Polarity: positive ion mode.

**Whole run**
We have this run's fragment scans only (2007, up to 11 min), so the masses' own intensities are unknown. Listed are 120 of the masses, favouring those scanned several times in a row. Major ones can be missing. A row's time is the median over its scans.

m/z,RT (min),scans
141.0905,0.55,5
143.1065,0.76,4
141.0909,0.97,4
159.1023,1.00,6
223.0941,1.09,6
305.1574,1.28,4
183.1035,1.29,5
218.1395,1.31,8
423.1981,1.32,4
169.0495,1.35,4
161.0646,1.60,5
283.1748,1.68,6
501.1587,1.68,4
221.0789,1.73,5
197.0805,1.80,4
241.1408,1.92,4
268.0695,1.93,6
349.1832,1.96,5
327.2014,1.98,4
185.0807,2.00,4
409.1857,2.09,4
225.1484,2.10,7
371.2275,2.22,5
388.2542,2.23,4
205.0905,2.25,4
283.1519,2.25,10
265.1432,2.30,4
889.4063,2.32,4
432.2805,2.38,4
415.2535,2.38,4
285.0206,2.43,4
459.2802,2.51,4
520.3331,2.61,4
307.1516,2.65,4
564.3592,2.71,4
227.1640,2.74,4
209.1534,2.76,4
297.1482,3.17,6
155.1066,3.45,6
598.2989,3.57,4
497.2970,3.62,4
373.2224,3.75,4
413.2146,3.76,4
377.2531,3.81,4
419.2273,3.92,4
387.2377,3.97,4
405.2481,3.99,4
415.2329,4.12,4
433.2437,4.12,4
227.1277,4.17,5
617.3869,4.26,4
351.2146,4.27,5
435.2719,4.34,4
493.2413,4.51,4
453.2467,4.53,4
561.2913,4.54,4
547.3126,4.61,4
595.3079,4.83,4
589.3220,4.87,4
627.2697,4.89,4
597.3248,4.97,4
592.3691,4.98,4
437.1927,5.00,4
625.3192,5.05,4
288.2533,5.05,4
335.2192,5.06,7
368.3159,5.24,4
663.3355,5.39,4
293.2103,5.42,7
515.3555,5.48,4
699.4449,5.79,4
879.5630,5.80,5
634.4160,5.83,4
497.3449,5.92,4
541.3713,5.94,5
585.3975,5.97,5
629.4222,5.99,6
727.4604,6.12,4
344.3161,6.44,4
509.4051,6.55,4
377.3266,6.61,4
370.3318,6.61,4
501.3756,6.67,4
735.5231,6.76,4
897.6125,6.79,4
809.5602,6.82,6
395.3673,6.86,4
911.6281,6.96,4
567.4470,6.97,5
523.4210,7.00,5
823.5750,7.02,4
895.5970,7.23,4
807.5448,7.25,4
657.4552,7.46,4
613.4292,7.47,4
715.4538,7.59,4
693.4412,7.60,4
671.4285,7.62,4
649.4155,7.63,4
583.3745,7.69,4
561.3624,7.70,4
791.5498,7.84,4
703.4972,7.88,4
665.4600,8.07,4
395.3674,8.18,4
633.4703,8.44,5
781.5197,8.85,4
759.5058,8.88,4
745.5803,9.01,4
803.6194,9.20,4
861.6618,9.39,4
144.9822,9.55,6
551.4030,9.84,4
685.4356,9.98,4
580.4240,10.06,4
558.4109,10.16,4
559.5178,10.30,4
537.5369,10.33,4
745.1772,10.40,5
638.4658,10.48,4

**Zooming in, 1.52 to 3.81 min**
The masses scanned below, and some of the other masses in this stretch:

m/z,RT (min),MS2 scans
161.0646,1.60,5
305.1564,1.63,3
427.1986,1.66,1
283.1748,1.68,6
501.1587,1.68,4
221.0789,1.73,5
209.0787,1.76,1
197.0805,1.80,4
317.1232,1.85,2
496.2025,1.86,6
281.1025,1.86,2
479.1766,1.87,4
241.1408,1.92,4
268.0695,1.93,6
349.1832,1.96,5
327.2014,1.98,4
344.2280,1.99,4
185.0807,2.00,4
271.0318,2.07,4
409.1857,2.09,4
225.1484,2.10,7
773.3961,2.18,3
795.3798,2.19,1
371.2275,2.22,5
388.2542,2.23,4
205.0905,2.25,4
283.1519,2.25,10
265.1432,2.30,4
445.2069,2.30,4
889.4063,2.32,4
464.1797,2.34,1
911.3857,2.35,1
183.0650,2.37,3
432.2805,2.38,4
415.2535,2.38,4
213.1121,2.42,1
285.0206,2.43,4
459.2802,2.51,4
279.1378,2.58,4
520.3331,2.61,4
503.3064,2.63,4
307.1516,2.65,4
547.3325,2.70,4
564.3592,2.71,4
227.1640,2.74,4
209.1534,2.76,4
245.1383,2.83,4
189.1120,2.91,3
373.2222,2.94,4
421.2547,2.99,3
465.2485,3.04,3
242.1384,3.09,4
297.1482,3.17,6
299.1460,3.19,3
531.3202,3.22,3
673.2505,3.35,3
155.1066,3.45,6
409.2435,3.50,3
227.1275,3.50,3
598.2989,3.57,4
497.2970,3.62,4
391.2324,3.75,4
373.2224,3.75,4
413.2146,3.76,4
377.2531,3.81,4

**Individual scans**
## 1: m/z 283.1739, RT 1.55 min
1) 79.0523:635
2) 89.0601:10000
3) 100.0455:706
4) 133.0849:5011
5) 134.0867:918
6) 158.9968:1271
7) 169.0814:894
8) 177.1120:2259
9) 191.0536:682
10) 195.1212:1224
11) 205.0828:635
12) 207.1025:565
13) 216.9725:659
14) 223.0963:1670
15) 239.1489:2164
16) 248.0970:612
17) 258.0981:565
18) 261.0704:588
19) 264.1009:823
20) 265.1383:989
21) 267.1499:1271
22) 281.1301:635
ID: [M+H]+ of C12H26O7; best candidate, uncertain: Hexaethylene glycol, OCCOCCOCCOCCOCCOCCO. A better scan would help confirm this. Estimated probability 0.53.
Annotated peaks:
239.1489 = C10H23O6+
177.1120 = C8H17O4+
133.0849 = C6H13O3+
89.0601 = C4H9O2+
Possible structures for C12H26O7 [M+H]+ (probability):
Hexaethylene glycol, OCCOCCOCCOCCOCCOCCO 0.53
something else 0.47

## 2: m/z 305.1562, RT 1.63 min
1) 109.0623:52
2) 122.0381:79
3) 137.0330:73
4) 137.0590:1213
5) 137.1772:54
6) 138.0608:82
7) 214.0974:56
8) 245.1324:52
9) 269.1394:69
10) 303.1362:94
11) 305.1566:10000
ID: Appears at about the same time as scan 1, and the two masses fit one molecule, C12H26O7, as [M+H]+ there and [M+Na]+ here. [M+Na]+ of C12H26O7; best candidate, uncertain: Hexaethylene glycol, OCCOCCOCCOCCOCCOCCO. This ion alone may not settle the call. Estimated probability 0.53.
Annotated peaks:
305.1566 = C12H26NaO7+ precursor
137.0590 = C8H9O2+
109.0623 = C5H10NaO+

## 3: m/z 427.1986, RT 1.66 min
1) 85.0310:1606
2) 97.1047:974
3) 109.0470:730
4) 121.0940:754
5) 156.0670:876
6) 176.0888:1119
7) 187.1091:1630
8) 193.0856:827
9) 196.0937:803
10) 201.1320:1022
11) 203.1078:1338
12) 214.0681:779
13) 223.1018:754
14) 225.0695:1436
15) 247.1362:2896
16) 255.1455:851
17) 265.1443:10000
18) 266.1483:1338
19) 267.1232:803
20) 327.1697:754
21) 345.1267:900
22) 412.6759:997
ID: Precursor loses C6H10O5 to 265.1443, C6H12O6 to 247.1362.

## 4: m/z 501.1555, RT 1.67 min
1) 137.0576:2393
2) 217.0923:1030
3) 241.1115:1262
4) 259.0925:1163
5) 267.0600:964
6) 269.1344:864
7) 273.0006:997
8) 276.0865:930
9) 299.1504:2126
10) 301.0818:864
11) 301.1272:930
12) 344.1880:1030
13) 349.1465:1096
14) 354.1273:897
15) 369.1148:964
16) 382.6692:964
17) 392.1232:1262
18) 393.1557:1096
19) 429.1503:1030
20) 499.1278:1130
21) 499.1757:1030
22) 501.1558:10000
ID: Ion formula probably C20H30NaO13+. A better scan would help confirm this.

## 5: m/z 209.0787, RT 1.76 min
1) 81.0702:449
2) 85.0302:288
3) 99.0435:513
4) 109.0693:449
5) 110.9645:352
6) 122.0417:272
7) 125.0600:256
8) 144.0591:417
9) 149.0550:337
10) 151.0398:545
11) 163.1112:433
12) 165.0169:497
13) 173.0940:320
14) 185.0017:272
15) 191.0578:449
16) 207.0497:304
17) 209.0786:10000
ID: Ion formula probably C9H14NaO4+. A better scan would help confirm this.

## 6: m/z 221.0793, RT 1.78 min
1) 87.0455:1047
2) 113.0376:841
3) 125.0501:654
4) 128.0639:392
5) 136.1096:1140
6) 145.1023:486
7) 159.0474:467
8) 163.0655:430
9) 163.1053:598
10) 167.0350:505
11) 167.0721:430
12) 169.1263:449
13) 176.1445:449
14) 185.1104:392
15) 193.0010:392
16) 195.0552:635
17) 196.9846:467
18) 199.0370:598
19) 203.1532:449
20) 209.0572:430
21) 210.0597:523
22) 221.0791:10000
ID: Ion formula probably C10H14NaO4+. A better scan would help confirm this.

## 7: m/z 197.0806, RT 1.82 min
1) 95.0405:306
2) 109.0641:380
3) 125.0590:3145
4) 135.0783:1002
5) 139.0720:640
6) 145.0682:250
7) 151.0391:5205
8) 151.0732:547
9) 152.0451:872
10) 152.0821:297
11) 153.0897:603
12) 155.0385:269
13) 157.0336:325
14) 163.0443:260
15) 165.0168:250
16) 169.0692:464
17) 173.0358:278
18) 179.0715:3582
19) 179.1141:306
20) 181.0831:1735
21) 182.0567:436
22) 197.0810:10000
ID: The ion is C10H13O4+. A better scan would help confirm this.

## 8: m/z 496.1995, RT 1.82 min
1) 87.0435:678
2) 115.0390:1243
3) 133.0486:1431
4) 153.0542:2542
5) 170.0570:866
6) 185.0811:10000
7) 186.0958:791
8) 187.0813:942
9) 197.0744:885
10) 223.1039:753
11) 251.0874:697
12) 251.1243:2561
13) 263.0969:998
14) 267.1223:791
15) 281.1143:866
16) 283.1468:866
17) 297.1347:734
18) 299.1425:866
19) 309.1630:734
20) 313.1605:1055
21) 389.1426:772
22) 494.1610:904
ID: C20H34NO13+; most likely C20H30O13 as [M+NH4]+. No structure assigned. A better scan would help confirm this. Estimated probability 0.81.
Annotated peaks:
389.1426 = C17H25O10+
267.1223 = C14H19O5+
185.0811 = C9H13O4+
153.0542 = C8H9O3+
133.0486 = C5H9O4+
115.0390 = C5H7O3+
87.0435 = C4H7O2+
Possible structures for C20H30O13 [M+NH4]+ (probability):
COc1cc(OC2OC(COC3OCC(O)C(O)C3O)C(O)C(O)C2O)cc(OC)c1OC 0.11
COc1cc(OC2OC(COC3OC(CO)C(O)C3O)C(O)C(O)C2O)cc(OC)c1OC 0.08
Kelampayoside A, COc1cc(OC2OC(COC3OCC(O)(CO)C3O)C(O)C(O)C2O)cc(OC)c1OC 0.05
something else 0.76

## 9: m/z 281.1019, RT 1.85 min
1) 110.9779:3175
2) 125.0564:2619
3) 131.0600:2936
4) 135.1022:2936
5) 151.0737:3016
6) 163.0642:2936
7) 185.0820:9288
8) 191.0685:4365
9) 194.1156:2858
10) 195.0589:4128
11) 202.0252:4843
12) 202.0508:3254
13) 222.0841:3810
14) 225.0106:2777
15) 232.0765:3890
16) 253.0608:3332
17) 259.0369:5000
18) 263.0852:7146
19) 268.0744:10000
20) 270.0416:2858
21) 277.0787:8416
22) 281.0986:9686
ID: Ion formula probably C14H17O6+. A better scan would help confirm this. Some main peaks are unassigned, so the spectrum may be mixed.

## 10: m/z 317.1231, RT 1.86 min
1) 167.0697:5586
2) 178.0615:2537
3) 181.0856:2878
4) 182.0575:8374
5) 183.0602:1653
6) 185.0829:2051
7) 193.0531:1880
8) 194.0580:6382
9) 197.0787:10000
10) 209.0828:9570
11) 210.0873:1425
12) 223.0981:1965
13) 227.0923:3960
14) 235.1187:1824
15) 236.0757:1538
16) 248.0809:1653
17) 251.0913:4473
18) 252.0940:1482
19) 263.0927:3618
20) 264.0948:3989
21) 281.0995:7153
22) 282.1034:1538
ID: The ion is C14H21O8+. Possibly formed in the source.

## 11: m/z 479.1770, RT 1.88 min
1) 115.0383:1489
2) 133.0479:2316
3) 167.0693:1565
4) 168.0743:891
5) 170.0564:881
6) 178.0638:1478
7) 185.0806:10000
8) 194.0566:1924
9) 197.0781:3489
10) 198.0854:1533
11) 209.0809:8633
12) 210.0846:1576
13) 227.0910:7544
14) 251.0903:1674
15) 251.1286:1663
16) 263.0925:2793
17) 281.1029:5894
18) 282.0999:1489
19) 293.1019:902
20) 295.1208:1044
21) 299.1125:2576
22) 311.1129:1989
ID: Comes out with scan 8, and the two masses fit one molecule, C20H30O13, as [M+NH4]+ there and [M+H]+ here. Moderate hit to Kelampayoside A, COc1cc(OC2OC(COC3OCC(O)(CO)C3O)C(O)C(O)C2O)cc(OC)c1OC; C20H30O13 as [M+H]+. The formula is firmer than the structure. Could also be 2-[(3,4,5-trihydroxyoxan-2-yl)oxymethyl]-6-(3,4,5-trimethoxyphenoxy)oxane-3,4,5-triol (COc1cc(OC2OC(COC3OCC(O)C(O)C3O)C(O)C(O)C2O)cc(OC)c1OC).
Annotated peaks:
311.1129 = C15H19O7+
299.1125 = C14H19O7+
281.1029 = C14H17O6+
251.0903 = C13H15O5+
227.0910 = C11H15O5+
209.0809 = C11H13O4+
194.0566 = C10H10O4+•
185.0806 = C9H13O4+
167.0693 = C9H11O3+
115.0383 = C5H7O3+

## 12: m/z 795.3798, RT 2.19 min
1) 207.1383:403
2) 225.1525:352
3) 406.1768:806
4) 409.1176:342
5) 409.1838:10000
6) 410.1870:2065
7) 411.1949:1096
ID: Ion formula probably C38H60NaO16+. A better scan would help confirm this. Estimated probability 0.77.
Annotated peaks:
411.1949 = C28H27O3+
207.1383 = C13H19O2+

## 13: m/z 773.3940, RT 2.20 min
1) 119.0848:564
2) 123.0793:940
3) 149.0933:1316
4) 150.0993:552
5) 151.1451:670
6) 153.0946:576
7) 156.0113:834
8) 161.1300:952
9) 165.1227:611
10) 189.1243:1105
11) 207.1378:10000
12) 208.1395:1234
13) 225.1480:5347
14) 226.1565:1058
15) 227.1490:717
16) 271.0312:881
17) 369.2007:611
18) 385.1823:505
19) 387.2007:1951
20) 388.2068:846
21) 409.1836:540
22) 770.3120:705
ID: The ion is C38H61O16+. A better scan would help confirm this. Estimated probability 0.96.
Annotated peaks:
409.1836 = C21H29O8+
387.2007 = C19H31O8+
225.1480 = C13H21O3+
207.1378 = C13H19O2+
119.0848 = C9H11+
Possible structures for C19H30O8 [2M+H]+ (probability):
CC1=C(C=CC(C)O)C(C)(C)CC(OC2OC(CO)C(O)C(O)C2O)C1=O (in silico) 0.12
Apocynoside I, CC(O)C=CC1C(COC2OC(CO)C(O)C(O)C2O)=CC(=O)CC1(C)C 0.04
CC1=CC(=O)CC(C)(C)C1=CC(O)C(C)OC1OC(CO)C(O)C(O)C1O 0.04
CC1=C(C=CC(C)OC2OC(CO)C(O)C(O)C2O)C(C)(C)CC(O)C1=O 0.04
something else 0.76

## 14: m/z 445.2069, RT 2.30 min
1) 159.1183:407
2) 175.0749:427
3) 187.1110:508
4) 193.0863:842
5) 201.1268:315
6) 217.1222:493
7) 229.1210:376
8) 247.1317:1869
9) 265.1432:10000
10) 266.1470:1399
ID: C21H32O10, [M+H]+, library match (level 2). SMILES CC(C=CC1(O)C2(C)COC1(C)CC(OC1OC(CO)C(O)C(O)C1O)C2)=CC(=O)O Isomers are not excluded.
Annotated peaks:
265.1432 = C15H21O4+
247.1317 = C15H19O3+
217.1222 = C14H17O2+
201.1268 = C14H17O+
193.0863 = C11H13O3+
187.1110 = C13H15O+
175.0749 = C11H11O2+

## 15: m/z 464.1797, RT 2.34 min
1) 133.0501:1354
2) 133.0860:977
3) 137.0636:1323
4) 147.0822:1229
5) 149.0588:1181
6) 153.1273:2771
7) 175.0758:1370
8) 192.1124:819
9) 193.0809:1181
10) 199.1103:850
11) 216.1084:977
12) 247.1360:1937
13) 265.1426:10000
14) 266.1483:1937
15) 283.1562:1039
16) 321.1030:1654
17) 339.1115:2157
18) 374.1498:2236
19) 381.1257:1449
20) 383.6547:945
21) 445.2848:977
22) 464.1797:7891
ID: By mass alone: 153.1273 C10H17O+, 133.0860 C6H13O3+.

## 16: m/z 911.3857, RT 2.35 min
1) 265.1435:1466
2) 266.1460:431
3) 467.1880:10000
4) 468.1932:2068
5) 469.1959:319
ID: Comes out with scan 14, and together they fit one molecule, C21H32O10, as [M+H]+ there and [2M+Na]+ here. So this ion is probably C42H64NaO20+.
Annotated peaks:
467.1880 = C21H32NaO10+
265.1435 = C15H21O4+

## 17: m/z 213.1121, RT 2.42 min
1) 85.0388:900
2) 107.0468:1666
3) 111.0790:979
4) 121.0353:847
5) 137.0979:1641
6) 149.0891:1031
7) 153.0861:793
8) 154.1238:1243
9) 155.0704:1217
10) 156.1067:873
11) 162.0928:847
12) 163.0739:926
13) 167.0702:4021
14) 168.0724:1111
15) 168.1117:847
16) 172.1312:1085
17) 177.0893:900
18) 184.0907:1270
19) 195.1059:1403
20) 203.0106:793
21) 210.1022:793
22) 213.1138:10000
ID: Precursor loses C2H6O to 167.0702. By mass alone: 155.0704 C8H11O3+.

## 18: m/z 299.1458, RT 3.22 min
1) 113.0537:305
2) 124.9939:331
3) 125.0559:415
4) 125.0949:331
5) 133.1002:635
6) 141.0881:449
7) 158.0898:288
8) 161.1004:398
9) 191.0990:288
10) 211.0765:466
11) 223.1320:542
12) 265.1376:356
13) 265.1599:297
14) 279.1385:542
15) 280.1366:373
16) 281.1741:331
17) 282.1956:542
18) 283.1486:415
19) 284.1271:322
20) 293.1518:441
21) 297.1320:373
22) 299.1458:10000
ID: Ion formula probably C19H21O3+. The selected precursor is its M+2 isotope peak.

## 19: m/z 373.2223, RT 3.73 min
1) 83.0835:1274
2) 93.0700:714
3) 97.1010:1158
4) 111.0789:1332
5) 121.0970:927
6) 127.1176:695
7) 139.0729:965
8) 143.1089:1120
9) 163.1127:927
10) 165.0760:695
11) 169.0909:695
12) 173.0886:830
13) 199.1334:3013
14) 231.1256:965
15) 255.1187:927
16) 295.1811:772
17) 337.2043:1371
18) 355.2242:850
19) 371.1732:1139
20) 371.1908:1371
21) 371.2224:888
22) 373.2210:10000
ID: Ion formula probably C19H33O7+. A better scan would help confirm this.

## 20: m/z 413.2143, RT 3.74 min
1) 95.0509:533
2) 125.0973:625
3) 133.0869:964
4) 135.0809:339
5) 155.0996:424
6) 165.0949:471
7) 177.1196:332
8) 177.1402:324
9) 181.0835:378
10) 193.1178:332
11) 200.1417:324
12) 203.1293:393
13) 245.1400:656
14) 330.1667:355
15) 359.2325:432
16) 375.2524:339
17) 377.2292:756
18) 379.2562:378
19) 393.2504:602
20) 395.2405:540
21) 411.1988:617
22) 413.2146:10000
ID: The ion is C19H34NaO8+. This ion alone may not settle the call.

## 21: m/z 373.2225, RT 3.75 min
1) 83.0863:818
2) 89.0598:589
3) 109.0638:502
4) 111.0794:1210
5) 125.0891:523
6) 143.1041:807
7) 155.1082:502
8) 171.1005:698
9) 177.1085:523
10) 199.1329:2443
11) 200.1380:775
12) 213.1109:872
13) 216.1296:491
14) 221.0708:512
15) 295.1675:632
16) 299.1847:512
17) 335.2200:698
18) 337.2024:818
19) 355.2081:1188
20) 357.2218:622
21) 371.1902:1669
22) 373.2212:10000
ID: Ion formula probably C19H33O7+. A better scan would help confirm this.

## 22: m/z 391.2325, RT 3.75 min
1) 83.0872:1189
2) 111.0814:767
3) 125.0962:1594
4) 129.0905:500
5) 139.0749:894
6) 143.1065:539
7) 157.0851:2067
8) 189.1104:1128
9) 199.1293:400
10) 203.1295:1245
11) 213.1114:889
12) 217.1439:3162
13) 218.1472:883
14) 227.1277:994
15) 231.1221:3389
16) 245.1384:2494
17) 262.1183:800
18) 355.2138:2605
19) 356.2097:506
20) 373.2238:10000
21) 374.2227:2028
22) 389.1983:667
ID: Ion formula probably C19H35O8+. A better scan would help confirm this.

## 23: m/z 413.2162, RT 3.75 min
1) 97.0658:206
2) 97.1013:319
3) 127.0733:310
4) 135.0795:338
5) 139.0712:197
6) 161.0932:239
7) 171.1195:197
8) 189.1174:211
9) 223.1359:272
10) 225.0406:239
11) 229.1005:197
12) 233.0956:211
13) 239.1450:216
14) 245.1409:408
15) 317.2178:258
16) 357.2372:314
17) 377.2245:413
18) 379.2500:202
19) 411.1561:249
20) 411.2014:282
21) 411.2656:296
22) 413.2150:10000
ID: Ion formula probably C21H33O8+. A better scan would help confirm this.

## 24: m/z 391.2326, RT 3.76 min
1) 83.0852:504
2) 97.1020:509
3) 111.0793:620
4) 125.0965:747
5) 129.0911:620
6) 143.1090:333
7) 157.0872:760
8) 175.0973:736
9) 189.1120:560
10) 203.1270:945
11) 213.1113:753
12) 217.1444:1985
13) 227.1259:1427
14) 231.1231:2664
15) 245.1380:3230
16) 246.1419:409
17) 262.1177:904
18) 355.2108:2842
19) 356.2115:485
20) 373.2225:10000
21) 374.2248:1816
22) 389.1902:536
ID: Ion formula probably C19H35O8+.
Annotated peaks:
373.2225 = C19H33O7+
355.2108 = C19H31O6+
245.1380 = C12H21O5+
231.1231 = C11H19O5+
213.1113 = C11H17O4+
203.1270 = C10H19O4+
189.1120 = C9H17O4+
175.0973 = C8H15O4+
129.0911 = C7H13O2+
125.0965 = C8H13O+
111.0793 = C7H11O+
97.1020 = C7H13+
83.0852 = C6H11+

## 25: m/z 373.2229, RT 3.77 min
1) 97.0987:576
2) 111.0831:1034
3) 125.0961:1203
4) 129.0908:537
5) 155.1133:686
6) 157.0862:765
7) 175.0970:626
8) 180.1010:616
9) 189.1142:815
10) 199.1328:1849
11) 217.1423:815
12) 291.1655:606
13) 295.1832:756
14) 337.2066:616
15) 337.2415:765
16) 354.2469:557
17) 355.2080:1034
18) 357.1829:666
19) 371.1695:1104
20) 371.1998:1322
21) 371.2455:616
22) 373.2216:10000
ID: Ion formula probably C19H33O7+. A better scan would help confirm this.

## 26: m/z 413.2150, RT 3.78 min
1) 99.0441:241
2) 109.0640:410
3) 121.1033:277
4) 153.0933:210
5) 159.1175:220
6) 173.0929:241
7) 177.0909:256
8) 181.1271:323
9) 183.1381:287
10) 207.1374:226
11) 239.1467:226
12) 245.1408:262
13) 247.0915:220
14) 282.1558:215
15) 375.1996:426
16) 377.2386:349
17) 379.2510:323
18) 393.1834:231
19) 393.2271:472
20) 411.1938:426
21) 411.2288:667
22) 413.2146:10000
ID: Ion formula probably C21H33O8+. A better scan would help confirm this.

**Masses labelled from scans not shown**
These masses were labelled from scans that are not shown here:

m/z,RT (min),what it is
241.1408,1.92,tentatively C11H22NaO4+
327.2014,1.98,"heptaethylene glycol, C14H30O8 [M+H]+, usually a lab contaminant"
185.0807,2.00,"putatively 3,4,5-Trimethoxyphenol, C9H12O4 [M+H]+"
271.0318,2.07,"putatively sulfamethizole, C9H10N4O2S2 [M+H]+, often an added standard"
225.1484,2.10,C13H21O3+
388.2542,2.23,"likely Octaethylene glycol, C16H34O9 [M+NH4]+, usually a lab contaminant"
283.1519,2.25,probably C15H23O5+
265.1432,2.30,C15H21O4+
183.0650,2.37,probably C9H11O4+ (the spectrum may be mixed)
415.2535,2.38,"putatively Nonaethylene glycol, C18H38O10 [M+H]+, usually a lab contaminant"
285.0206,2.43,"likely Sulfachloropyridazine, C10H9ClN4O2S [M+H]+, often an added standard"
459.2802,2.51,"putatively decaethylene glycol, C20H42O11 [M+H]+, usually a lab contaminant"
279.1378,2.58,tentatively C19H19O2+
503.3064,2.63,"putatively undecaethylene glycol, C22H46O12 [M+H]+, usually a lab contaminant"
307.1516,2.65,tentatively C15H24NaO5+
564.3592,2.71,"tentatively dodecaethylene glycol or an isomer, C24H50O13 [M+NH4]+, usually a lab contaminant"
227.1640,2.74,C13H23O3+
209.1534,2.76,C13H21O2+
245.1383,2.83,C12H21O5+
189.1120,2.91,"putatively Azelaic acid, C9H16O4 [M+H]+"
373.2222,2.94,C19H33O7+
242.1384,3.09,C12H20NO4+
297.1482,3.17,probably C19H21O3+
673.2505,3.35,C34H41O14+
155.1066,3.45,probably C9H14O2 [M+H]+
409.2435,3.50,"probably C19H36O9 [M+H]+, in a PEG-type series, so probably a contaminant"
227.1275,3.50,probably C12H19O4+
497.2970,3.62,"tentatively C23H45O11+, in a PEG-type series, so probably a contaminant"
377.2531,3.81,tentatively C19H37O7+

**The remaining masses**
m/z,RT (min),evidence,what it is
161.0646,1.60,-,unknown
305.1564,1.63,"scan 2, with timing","probably [M+Na]+ of the molecule that gives 283.1748 (tentatively Hexaethylene glycol), usually a lab contaminant"
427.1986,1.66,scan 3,unknown
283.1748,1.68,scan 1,"tentatively Hexaethylene glycol, C12H26O7 [M+H]+, usually a lab contaminant"
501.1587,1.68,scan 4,tentatively C20H30NaO13+
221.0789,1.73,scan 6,tentatively C10H14NaO4+
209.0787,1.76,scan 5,tentatively C9H14NaO4+
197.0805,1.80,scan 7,probably C10H13O4+
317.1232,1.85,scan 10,probably C14H21O8+
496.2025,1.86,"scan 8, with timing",probably [M+NH4]+ of the molecule that gives 479.1766 (tentatively Kelampayoside A or an isomer)
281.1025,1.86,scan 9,tentatively C14H17O6+ (the spectrum may be mixed)
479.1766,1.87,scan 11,"tentatively Kelampayoside A or an isomer, C20H30O13 [M+H]+"
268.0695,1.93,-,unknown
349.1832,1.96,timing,"probably [M+Na]+ of the molecule that gives 327.2014 (heptaethylene glycol), usually a lab contaminant"
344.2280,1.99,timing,"probably [M+NH4]+ of the molecule that gives 327.2014 (heptaethylene glycol), usually a lab contaminant"
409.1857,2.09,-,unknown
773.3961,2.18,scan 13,probably C38H61O16+
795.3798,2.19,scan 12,tentatively C38H60NaO16+
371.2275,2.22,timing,"probably [M+H]+ of the molecule that gives 388.2542 (likely Octaethylene glycol), usually a lab contaminant"
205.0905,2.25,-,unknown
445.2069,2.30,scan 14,"putatively CC(C=CC1(O)C2(C)COC1(C)CC(OC1OC(CO)C(O)C(O)C1O)C2)=CC(=O)O or an isomer, C21H32O10 [M+H]+"
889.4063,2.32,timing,probably [2M+H]+ of the molecule that gives 445.2069 (C21H32O10)
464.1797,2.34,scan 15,unknown
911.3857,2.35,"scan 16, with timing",probably [2M+Na]+ of the molecule that gives 445.2069 (C21H32O10)
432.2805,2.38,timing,"probably [M+NH4]+ of the molecule that gives 415.2535 (putatively Nonaethylene glycol), usually a lab contaminant"
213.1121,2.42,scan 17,unknown
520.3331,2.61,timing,"probably [M+NH4]+ of the molecule that gives 503.3064 (putatively undecaethylene glycol), usually a lab contaminant"
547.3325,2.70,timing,"probably [M+H]+ of the molecule that gives 564.3592 (tentatively dodecaethylene glycol or an isomer), usually a lab contaminant"
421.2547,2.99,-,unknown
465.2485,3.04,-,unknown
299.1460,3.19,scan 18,perhaps an isotope peak of C19H21O3+
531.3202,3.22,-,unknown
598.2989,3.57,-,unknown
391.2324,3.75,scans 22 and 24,tentatively C19H35O8+
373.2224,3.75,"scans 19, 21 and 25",tentatively C19H33O7+
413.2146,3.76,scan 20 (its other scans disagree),probably C19H34NaO8+

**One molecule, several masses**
- At 1.68 min, 2 masses probably come from one molecule, tentatively Hexaethylene glycol (C12H26O7), usually a lab contaminant: 283.1748 [M+H]+ and 305.1564 [M+Na]+.
- At 1.87 min, 2 masses probably come from one molecule, tentatively Kelampayoside A or an isomer (C20H30O13): 479.1766 [M+H]+ and 496.2025 [M+NH4]+.
- At 1.98 min, 3 masses probably come from one molecule, heptaethylene glycol (C14H30O8), usually a lab contaminant: 327.2014 [M+H]+, 349.1832 [M+Na]+ and 344.2280 [M+NH4]+.
- At 2.23 min, 2 masses probably come from one molecule, likely Octaethylene glycol (C16H34O9), usually a lab contaminant: 388.2542 [M+NH4]+ and 371.2275 [M+H]+.
- At 2.30 min, 3 masses probably come from one molecule, putatively CC(C=CC1(O)C2(C)COC1(C)CC(OC1OC(CO)C(O)C(O)C1O)C2)=CC(=O)O or an isomer (C21H32O10): 445.2069 [M+H]+, 889.4063 [2M+H]+ and 911.3857 [2M+Na]+.
- At 2.38 min, 2 masses probably come from one molecule, putatively Nonaethylene glycol (C18H38O10), usually a lab contaminant: 415.2535 [M+H]+ and 432.2805 [M+NH4]+.
- At 2.63 min, 2 masses probably come from one molecule, putatively undecaethylene glycol (C22H46O12), usually a lab contaminant: 503.3064 [M+H]+ and 520.3331 [M+NH4]+.
- At 2.71 min, 2 masses probably come from one molecule, tentatively dodecaethylene glycol or an isomer (C24H50O13), usually a lab contaminant: 564.3592 [M+NH4]+ and 547.3325 [M+H]+.